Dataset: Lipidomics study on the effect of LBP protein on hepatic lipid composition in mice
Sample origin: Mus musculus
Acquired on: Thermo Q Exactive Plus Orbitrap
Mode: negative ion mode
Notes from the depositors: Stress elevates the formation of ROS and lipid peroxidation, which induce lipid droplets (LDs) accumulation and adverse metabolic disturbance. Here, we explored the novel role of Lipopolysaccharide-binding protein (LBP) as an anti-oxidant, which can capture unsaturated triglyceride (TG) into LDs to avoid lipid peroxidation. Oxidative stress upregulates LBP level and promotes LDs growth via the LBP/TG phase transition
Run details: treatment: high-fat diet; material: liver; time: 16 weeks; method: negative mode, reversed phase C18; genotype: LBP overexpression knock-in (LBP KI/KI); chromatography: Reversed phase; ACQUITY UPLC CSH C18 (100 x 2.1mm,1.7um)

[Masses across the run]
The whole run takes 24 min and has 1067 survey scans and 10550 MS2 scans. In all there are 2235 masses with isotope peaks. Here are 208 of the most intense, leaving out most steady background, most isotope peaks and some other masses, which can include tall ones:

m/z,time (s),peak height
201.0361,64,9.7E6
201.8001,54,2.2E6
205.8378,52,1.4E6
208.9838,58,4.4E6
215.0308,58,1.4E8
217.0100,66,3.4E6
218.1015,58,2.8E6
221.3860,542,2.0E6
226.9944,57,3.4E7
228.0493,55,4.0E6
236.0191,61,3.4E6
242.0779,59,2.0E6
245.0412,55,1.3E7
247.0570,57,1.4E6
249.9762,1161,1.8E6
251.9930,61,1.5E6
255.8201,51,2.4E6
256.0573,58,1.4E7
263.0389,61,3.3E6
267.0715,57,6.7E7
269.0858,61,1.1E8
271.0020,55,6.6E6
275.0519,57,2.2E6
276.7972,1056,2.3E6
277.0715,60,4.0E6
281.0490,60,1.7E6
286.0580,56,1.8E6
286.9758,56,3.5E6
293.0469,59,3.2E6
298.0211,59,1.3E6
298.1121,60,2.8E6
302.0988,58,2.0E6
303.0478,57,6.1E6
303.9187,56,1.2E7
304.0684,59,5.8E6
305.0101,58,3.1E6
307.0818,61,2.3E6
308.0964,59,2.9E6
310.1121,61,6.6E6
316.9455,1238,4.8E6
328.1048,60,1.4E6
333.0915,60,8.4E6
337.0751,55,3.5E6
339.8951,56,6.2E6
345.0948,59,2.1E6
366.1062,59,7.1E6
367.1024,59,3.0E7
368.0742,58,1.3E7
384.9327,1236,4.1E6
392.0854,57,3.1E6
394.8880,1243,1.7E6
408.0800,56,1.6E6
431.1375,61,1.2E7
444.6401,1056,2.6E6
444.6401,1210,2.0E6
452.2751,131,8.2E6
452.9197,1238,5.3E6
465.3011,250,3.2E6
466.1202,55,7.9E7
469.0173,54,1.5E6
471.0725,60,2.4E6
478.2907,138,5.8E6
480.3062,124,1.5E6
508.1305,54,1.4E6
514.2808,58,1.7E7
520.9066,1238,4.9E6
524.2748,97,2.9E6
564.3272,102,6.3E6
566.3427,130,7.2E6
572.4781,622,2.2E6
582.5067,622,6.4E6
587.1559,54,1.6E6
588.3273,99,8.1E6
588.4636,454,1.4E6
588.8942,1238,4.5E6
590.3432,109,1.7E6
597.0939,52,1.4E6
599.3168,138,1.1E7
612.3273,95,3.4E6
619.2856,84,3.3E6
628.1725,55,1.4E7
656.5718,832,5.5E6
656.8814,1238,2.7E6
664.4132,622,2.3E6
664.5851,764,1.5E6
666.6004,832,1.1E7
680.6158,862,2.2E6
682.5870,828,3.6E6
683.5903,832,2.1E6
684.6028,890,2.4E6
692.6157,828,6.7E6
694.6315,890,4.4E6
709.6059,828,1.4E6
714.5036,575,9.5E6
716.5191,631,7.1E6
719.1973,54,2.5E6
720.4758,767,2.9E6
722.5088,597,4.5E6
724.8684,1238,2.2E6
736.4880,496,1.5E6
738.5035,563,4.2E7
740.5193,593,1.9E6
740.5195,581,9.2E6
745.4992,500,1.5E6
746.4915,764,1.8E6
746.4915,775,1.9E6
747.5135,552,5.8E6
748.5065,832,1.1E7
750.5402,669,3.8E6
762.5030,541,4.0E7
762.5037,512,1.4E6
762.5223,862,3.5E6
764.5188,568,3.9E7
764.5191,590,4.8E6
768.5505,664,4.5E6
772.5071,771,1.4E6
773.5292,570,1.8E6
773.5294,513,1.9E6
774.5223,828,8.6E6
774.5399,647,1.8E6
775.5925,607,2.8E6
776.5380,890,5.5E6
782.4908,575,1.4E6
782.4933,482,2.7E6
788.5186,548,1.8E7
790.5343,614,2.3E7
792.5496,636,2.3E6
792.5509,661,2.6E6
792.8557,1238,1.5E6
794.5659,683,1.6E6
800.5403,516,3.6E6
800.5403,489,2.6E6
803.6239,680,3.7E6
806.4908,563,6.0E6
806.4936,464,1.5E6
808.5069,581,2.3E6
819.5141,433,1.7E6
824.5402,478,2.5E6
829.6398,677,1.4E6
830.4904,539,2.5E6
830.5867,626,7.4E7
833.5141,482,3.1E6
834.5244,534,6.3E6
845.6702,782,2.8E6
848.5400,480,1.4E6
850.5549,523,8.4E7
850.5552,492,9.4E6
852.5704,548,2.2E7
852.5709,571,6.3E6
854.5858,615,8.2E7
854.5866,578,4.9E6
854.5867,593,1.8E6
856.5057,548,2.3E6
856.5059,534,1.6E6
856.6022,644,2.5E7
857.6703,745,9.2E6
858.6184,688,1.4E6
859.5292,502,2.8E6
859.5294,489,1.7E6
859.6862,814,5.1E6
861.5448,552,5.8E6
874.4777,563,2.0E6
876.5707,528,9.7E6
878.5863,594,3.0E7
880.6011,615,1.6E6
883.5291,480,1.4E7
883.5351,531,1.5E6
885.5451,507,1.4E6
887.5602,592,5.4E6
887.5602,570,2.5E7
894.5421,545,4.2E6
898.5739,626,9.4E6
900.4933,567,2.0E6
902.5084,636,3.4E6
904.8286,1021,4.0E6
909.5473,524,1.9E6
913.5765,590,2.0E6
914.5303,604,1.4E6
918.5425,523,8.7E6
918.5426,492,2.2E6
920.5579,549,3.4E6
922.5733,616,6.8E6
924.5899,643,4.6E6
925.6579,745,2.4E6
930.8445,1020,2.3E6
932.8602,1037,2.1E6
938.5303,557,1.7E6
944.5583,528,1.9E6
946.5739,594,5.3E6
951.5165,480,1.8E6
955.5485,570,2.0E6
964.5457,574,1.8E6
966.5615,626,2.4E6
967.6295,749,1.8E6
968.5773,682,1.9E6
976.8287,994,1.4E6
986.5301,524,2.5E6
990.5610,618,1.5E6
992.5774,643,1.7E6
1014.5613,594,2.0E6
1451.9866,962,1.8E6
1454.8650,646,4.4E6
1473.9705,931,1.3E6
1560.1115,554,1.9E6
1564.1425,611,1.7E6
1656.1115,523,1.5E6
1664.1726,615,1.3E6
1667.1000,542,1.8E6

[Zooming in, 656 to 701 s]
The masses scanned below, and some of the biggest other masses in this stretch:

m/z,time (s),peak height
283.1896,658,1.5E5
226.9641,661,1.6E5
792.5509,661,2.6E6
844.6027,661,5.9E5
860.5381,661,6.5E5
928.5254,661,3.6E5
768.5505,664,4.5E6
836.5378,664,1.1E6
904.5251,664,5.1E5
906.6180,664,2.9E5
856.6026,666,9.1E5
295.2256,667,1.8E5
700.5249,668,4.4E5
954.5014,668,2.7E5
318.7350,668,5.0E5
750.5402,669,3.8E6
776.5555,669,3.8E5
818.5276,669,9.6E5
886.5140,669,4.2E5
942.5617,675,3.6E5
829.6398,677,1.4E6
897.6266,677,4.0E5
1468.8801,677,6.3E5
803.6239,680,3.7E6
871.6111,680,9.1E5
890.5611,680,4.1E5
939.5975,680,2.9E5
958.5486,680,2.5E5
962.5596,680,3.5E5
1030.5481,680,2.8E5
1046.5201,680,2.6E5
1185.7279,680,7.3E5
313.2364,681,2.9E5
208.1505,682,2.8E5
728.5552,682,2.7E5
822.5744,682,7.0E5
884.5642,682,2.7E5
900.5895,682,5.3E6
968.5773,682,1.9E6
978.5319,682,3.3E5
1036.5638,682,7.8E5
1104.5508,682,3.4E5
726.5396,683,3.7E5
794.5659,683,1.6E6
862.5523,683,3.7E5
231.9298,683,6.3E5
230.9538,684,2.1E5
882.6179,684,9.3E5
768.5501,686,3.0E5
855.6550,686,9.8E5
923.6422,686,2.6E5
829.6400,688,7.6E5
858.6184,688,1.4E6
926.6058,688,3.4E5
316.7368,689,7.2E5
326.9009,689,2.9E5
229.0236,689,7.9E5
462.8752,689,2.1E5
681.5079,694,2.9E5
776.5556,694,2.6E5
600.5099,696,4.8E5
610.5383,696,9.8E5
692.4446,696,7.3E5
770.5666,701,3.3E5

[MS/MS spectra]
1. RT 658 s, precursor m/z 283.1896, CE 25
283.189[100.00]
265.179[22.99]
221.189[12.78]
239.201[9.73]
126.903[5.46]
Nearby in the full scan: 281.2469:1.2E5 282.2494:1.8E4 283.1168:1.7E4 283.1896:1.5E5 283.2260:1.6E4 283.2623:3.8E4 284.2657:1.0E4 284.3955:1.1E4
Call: Best ion formula, uncertain: C16H27O4-. (p = 0.89).
Assigned peaks: 221.189 = C15H25O- loss of CH2O3; 239.201 = C15H27O2- loss of CO2; 265.179 = C16H25O3- loss of H2O; 283.189 = precursor

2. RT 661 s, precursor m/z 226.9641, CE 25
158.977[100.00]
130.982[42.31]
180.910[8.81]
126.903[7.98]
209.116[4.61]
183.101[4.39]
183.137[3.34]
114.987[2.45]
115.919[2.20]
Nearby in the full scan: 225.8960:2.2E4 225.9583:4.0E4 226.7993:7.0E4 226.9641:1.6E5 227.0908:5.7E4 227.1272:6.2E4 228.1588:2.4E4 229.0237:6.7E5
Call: Likely inorganic or metal-containing ion. (p = 0.80) The spectrum may be mixed.

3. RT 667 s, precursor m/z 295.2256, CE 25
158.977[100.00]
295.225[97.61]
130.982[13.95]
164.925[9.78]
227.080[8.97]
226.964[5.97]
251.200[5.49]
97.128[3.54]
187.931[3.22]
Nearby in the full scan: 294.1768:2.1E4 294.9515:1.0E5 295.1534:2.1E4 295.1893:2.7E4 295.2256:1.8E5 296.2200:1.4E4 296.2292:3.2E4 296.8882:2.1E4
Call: Likely inorganic or metal-containing ion. (p = 0.80)

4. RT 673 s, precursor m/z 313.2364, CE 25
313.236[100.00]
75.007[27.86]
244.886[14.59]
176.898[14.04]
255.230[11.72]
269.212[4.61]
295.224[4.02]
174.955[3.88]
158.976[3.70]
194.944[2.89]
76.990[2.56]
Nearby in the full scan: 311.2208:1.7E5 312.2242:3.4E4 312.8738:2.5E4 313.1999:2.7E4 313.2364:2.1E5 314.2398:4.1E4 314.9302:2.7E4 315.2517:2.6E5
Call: Best ion formula, uncertain: C18H33O4-.

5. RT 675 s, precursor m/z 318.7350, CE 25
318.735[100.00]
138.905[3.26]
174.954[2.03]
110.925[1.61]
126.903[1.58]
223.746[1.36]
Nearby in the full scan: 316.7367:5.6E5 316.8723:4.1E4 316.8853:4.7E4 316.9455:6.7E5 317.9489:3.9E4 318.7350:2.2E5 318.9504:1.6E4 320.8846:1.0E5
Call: Likely inorganic or metal-containing ion. (p = 0.80)

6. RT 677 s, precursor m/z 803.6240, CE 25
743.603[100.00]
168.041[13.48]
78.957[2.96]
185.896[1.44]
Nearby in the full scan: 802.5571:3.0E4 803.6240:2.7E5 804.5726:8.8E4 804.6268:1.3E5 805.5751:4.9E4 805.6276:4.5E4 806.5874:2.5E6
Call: Lipid SM 38:1;O2 (C43H87N2O6P, [M+HCOO]-); chains and positions are not fixed. (p = 0.99).
Assigned peaks: 168.041 = C8H8O4-•; 743.603 = C42H84N2O6P- loss of C2H4O2

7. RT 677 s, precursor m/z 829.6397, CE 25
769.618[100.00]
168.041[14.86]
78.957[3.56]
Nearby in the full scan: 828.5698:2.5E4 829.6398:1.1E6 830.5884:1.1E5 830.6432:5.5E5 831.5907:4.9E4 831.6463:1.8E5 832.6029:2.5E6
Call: Lipid SM 40:2;O2 (C45H89N2O6P, [M+HCOO]-); chains and positions are not fixed. (p = 0.91).
Assigned peaks: 168.041 = C4H11NO4P-; 769.618 = C44H86N2O6P- loss of C2H4O2

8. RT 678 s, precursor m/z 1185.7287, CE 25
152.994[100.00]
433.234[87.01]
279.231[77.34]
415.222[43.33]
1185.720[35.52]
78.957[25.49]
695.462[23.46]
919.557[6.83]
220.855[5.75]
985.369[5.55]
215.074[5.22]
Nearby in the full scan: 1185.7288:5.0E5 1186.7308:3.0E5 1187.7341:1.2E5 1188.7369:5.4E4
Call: C63H111O16P2-; most likely C63H112O16P2 as [M-H]-. No structure assigned. (p = 0.74). Likely class: Glycerophospholipids.
Structure candidates for C63H112O16P2 [M-H]-, most likely first: CCCCCC=CCC=CCCCCCCCC(=O)OCC(O)COP(=O)(O)OCC(O)COP(=O)(O)OCC(COC(=O)CCCCCCCC=CCC=CCCCCC)OC(=O)CCCCCCCC=CCC=CCCCCC, p=43%; 1,2,2'-trilinoleoyl-,1'-monolysocardiolipin, CCCCCC=CCC=CCCCCCCCC(=O)OCC(COP(=O)(O)OCC(O)COP(=O)(O)OCC(CO)OC(=O)CCCCCCCC=CCC=CCCCCC)OC(=O)CCCCCCCC=CCC=CCCCCC, p=15%; something else, p=42%
Assigned peaks: 152.994 = C3H6O5P-; 279.231 = C18H31O2-; 415.222 = C21H36O6P-; 695.462 = C39H68O8P-; 919.557 = C51H85O10P2-; 1185.720 = precursor

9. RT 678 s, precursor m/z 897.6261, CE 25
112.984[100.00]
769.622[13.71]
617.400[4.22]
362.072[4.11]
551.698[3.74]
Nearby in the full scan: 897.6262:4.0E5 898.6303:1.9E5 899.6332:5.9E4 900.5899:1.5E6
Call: Comes out with scan 7, and together they fit one molecule, C45H89N2O6P, as [M+HCOO]- there and [M+HCOO+HCOONa]- here. So this ion is probably C47H91N2NaO10P-.
Assigned peaks: 112.984 = C2H2NaO4-

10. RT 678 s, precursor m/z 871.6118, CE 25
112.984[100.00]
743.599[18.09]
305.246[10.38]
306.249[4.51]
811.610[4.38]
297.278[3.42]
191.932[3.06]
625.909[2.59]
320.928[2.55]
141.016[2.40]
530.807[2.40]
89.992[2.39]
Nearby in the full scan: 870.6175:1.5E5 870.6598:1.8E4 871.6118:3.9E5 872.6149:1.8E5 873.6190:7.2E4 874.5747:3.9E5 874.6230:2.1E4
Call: Appears at about the same time as scan 6, and the two masses fit one molecule, C43H87N2O6P, as [M+HCOO]- there and [M+HCOO+HCOONa]- here. The ion is then C45H89N2NaO10P-.
Assigned peaks: 112.984 = C2H2NaO4-; 305.246 = C20H33O2-; 811.610 = C42H88N2O10P- loss of C3HNa

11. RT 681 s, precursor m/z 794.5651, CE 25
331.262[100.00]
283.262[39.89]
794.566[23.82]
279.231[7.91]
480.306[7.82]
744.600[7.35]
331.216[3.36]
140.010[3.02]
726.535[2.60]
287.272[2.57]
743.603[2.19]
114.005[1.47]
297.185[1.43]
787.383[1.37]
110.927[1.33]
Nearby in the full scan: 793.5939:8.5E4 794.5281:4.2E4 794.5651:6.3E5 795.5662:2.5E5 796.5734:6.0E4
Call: Level 3: PE 18:0_22:4 | C45H82NO8P | [M-H]-.
Assigned peaks: 279.231 = C18H31O2-; 283.262 = C18H35O2-; 331.262 = C22H35O2-; 480.306 = C23H47NO7P-; 794.566 = precursor

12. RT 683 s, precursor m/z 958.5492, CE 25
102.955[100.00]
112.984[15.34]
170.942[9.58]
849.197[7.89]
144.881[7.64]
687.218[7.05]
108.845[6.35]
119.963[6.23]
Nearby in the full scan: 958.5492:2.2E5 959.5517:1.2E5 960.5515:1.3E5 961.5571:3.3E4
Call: Best ion formula, uncertain: C52H80NO15-. This scan alone may not settle the call. Some main peaks are unassigned, so the spectrum may be mixed.

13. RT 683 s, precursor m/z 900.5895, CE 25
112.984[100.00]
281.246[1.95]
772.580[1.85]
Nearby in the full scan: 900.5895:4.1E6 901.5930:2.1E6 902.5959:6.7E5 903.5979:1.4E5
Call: Best ion formula, uncertain: C48H87NO12P-. This ion alone may not settle the call. Some main peaks are unassigned, so the spectrum may be mixed.

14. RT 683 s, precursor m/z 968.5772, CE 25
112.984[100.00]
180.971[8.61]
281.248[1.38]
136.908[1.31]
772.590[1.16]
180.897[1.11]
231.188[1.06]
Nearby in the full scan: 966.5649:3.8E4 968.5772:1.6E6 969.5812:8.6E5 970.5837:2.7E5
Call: Appears at about the same time as scan 13, and the two masses fit one molecule, C47H86NO10P, as [M+HCOO]- there and [M+HCOO+HCOONa]- here. Without that clue: Best ion formula, uncertain: C49H86F3NO12P-. This ion alone may not settle the call. (p = 0.72).
Assigned peaks: 180.971 = CH4F2O6P-

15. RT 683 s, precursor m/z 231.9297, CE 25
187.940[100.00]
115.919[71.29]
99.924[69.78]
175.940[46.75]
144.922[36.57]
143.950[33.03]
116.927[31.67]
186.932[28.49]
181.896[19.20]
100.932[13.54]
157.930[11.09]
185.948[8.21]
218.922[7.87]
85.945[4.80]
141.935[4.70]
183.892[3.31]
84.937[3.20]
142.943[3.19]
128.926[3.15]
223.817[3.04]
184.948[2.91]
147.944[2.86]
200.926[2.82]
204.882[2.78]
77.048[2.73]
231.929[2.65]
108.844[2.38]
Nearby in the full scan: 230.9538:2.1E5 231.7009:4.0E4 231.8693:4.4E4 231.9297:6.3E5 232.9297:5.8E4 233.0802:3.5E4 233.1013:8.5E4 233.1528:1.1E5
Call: Likely inorganic or metal-containing ion. (p = 0.80)

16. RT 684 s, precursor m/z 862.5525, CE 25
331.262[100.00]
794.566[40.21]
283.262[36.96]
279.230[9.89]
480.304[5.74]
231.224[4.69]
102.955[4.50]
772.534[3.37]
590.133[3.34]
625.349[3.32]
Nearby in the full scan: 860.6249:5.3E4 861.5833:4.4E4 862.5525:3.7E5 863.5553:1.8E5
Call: Comes out with scan 11, and the two masses fit one molecule, C45H82NO8P, as [M-H]- there and [M-H+HCOONa]- here. Likely the lipid PE 40:4 (C45H82NO8P, [M-H+HCOONa]-). This ion alone may not settle the call. (p = 0.75).
Assigned peaks: 102.955 = HNaO3P-; 279.230 = C18H31O2-; 283.262 = C18H35O2-; 331.262 = C22H35O2-; 794.566 = C45H81NO8P- loss of CHNaO2

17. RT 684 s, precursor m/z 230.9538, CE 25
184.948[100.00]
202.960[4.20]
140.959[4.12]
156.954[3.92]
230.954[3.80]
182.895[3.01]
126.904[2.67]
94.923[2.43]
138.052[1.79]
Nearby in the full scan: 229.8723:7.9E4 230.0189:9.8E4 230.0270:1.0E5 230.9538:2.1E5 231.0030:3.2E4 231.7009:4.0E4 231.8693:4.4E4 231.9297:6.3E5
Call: Likely inorganic or metal-containing ion. (p = 0.80)

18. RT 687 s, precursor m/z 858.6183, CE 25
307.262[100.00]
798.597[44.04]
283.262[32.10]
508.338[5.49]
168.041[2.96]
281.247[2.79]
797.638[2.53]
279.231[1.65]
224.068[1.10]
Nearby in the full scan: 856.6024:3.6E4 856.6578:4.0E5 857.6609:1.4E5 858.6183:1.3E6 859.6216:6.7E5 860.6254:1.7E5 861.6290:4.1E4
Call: Fragments are those of a phosphatidylcholine. Mass fits PC 18:0_20:2, C46H88NO8P, as [M+HCOO]-.
Assigned peaks: 283.262 = C18H35O2-; 307.262 = C20H35O2-; 508.338 = C25H51NO7P-; 798.597 = C45H85NO8P- loss of C2H4O2

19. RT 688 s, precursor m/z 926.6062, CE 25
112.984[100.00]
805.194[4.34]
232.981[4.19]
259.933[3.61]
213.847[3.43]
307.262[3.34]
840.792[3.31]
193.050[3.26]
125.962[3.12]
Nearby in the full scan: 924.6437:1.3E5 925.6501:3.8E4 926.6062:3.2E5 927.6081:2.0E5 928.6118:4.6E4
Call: Comes out with scan 18, and the two masses fit one molecule, C46H88NO8P, as [M+HCOO]- there and [M+HCOO+HCOONa]- here. So this ion is probably C48H90NNaO12P-.

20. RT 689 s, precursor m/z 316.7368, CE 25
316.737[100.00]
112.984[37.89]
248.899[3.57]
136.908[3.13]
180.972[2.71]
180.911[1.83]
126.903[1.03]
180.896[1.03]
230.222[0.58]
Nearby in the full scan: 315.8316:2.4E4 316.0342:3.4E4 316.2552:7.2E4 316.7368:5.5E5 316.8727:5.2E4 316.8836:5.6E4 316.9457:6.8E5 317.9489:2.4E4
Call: Likely inorganic or metal-containing ion. (p = 0.80) The spectrum may be mixed.

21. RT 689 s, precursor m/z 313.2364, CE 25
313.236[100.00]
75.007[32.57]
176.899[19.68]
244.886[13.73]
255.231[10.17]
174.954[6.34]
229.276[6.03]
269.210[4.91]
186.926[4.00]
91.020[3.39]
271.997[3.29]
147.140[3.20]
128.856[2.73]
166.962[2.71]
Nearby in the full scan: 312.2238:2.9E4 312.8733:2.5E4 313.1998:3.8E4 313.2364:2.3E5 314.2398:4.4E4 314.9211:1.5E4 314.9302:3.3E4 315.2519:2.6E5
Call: Best ion formula, uncertain: C18H33O4-.

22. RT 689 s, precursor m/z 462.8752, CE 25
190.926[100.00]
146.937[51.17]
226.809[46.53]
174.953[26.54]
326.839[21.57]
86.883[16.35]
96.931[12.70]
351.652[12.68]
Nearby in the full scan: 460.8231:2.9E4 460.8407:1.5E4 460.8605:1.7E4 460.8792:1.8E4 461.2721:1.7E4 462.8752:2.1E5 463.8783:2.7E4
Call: Likely inorganic or metal-containing ion. (p = 0.80)

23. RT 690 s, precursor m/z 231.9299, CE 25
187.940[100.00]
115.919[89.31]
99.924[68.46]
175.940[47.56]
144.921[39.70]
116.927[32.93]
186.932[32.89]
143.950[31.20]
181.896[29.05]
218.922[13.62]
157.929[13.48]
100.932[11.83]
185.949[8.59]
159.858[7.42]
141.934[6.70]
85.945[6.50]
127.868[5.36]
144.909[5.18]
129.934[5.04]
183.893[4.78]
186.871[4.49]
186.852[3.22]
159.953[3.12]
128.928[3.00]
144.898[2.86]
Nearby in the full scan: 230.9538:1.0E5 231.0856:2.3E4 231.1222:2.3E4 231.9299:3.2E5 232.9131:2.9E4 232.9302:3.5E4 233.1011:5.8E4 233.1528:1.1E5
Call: Likely inorganic or metal-containing ion. (p = 0.80)

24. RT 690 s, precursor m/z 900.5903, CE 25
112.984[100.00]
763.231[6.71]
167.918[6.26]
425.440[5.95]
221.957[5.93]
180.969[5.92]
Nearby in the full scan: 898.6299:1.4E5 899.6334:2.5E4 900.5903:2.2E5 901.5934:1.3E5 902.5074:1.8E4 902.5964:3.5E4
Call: Best ion formula, uncertain: C48H87NO12P-. This ion alone may not settle the call. Some main peaks are unassigned, so the spectrum may be mixed.

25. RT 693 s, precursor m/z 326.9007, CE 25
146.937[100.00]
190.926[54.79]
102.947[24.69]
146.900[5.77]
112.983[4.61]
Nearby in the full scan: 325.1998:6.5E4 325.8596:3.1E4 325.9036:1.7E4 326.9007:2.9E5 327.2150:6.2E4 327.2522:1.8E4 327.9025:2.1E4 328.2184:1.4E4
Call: Likely inorganic or metal-containing ion. (p = 0.80)

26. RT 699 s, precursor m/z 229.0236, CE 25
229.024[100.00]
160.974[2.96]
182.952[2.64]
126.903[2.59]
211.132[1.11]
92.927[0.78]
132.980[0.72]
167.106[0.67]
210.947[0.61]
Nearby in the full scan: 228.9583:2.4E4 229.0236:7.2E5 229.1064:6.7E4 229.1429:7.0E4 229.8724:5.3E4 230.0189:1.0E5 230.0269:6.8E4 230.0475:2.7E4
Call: Likely inorganic or metal-containing ion. (p = 0.80)

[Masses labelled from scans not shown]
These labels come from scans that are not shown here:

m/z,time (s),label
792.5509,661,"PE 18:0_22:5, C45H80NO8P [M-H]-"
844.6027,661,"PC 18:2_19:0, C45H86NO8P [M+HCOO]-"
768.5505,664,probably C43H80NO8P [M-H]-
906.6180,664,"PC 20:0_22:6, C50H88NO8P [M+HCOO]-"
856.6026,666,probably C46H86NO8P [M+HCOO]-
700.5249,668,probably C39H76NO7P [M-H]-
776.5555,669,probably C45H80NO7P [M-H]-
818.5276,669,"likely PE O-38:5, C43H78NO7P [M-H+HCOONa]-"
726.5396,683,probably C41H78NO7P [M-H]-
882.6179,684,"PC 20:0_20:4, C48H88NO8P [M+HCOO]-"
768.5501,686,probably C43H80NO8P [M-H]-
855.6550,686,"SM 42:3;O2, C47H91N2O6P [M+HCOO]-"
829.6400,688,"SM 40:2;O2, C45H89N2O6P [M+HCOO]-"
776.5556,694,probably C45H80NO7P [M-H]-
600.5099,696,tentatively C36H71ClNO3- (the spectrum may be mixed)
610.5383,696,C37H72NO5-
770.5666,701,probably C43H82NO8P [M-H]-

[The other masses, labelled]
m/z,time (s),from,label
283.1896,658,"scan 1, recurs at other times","tentatively C16H27O4- (perhaps background, or a peak's tail)"
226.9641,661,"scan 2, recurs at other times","probably an inorganic or metal-containing ion (perhaps background, or a peak's tail)"
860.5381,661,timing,probably [M-H+HCOONa]- of the molecule that gives 792.5509 (PE 18:0_22:5)
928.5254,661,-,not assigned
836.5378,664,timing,probably [M-H+HCOONa]- of the molecule that gives 768.5505 (C43H80NO8P)
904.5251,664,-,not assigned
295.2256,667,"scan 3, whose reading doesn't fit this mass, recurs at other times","not assigned (perhaps background, or a peak's tail)"
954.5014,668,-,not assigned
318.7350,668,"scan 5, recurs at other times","probably an inorganic or metal-containing ion (perhaps background, or a peak's tail)"
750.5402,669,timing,probably [M-H]- of the molecule that gives 818.5276 (likely PE O-38:5)
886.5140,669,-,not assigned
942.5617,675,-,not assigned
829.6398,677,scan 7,"SM 40:2;O2, C45H89N2O6P [M+HCOO]-"
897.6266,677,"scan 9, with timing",probably [M+HCOO+HCOONa]- of the molecule that gives 829.6398 (SM 40:2;O2)
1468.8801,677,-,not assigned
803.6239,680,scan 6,"SM 38:1;O2, C43H87N2O6P [M+HCOO]-"
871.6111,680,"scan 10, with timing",probably [M+HCOO+HCOONa]- of the molecule that gives 803.6239 (SM 38:1;O2)
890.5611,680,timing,probably [M+Cl]- of the molecule that gives 900.5895 (tentatively C47H86NO10P)
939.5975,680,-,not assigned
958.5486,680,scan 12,tentatively C52H80NO15- (the spectrum may be mixed)
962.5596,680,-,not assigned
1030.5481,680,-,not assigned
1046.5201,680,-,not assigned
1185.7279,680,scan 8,probably C63H112O16P2 [M-H]-
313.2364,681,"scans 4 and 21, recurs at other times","tentatively C18H33O4- (perhaps background, or a peak's tail)"
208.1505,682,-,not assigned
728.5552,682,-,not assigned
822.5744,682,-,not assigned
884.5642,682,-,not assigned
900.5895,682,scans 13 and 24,"tentatively C48H87NO12P- (the spectrum may be mixed), which with 890.5611 fits [M+HCOO]- of C47H86NO10P"
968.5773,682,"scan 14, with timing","tentatively C49H86F3NO12P-, though it may just be [M+HCOO+HCOONa]- of the molecule that gives 900.5895 (tentatively C47H86NO10P)"
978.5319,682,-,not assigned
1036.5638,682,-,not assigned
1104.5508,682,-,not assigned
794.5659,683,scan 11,"PE 18:0_22:4, C45H82NO8P [M-H]-"
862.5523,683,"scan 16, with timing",probably [M-H+HCOONa]- of the molecule that gives 794.5659 (PE 18:0_22:4)
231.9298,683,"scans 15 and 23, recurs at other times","probably an inorganic or metal-containing ion (perhaps background, or a peak's tail)"
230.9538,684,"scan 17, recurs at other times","probably an inorganic or metal-containing ion (perhaps background, or a peak's tail)"
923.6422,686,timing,probably [M+HCOO+HCOONa]- of the molecule that gives 855.6550 (SM 42:3;O2)
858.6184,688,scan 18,"PC 18:0_20:2, C46H88NO8P [M+HCOO]-"
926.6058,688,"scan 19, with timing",probably [M+HCOO+HCOONa]- of the molecule that gives 858.6184 (PC 18:0_20:2)
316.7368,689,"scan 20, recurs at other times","probably an inorganic or metal-containing ion (perhaps background, or a peak's tail)"
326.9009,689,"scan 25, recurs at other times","probably an inorganic or metal-containing ion (perhaps background, or a peak's tail)"
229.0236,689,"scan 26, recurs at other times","probably an inorganic or metal-containing ion (perhaps background, or a peak's tail)"
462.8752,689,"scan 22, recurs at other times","probably an inorganic or metal-containing ion (perhaps background, or a peak's tail)"
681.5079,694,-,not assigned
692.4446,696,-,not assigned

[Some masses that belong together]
- At 661 s, 2 masses probably come from one molecule, PE 18:0_22:5 (C45H80NO8P): 792.5509 [M-H]- and 860.5381 [M-H+HCOONa]-.
- At 664 s, 2 masses probably come from one molecule, C43H80NO8P: 768.5505 [M-H]- and 836.5378 [M-H+HCOONa]-.
- At 669 s, 2 masses probably come from one molecule, likely PE O-38:5 (C43H78NO7P): 818.5276 [M-H+HCOONa]- and 750.5402 [M-H]-.
- At 677 s, 2 masses probably come from one molecule, SM 40:2;O2 (C45H89N2O6P): 829.6398 [M+HCOO]- and 897.6266 [M+HCOO+HCOONa]-.
- At 680 s, 2 masses probably come from one molecule, SM 38:1;O2 (C43H87N2O6P): 803.6239 [M+HCOO]- and 871.6111 [M+HCOO+HCOONa]-.
- At 682 s, 2 masses probably come from one molecule, C47H86NO10P: 900.5895 [M+HCOO]- and 890.5611 [M+Cl]-.
- At 683 s, 2 masses probably come from one molecule, PE 18:0_22:4 (C45H82NO8P): 794.5659 [M-H]- and 862.5523 [M-H+HCOONa]-.
- At 686 s, 2 masses probably come from one molecule, SM 42:3;O2 (C47H91N2O6P): 855.6550 [M+HCOO]- and 923.6422 [M+HCOO+HCOONa]-.
- At 688 s, 2 masses probably come from one molecule, PC 18:0_20:2 (C46H88NO8P): 858.6184 [M+HCOO]- and 926.6058 [M+HCOO+HCOONa]-.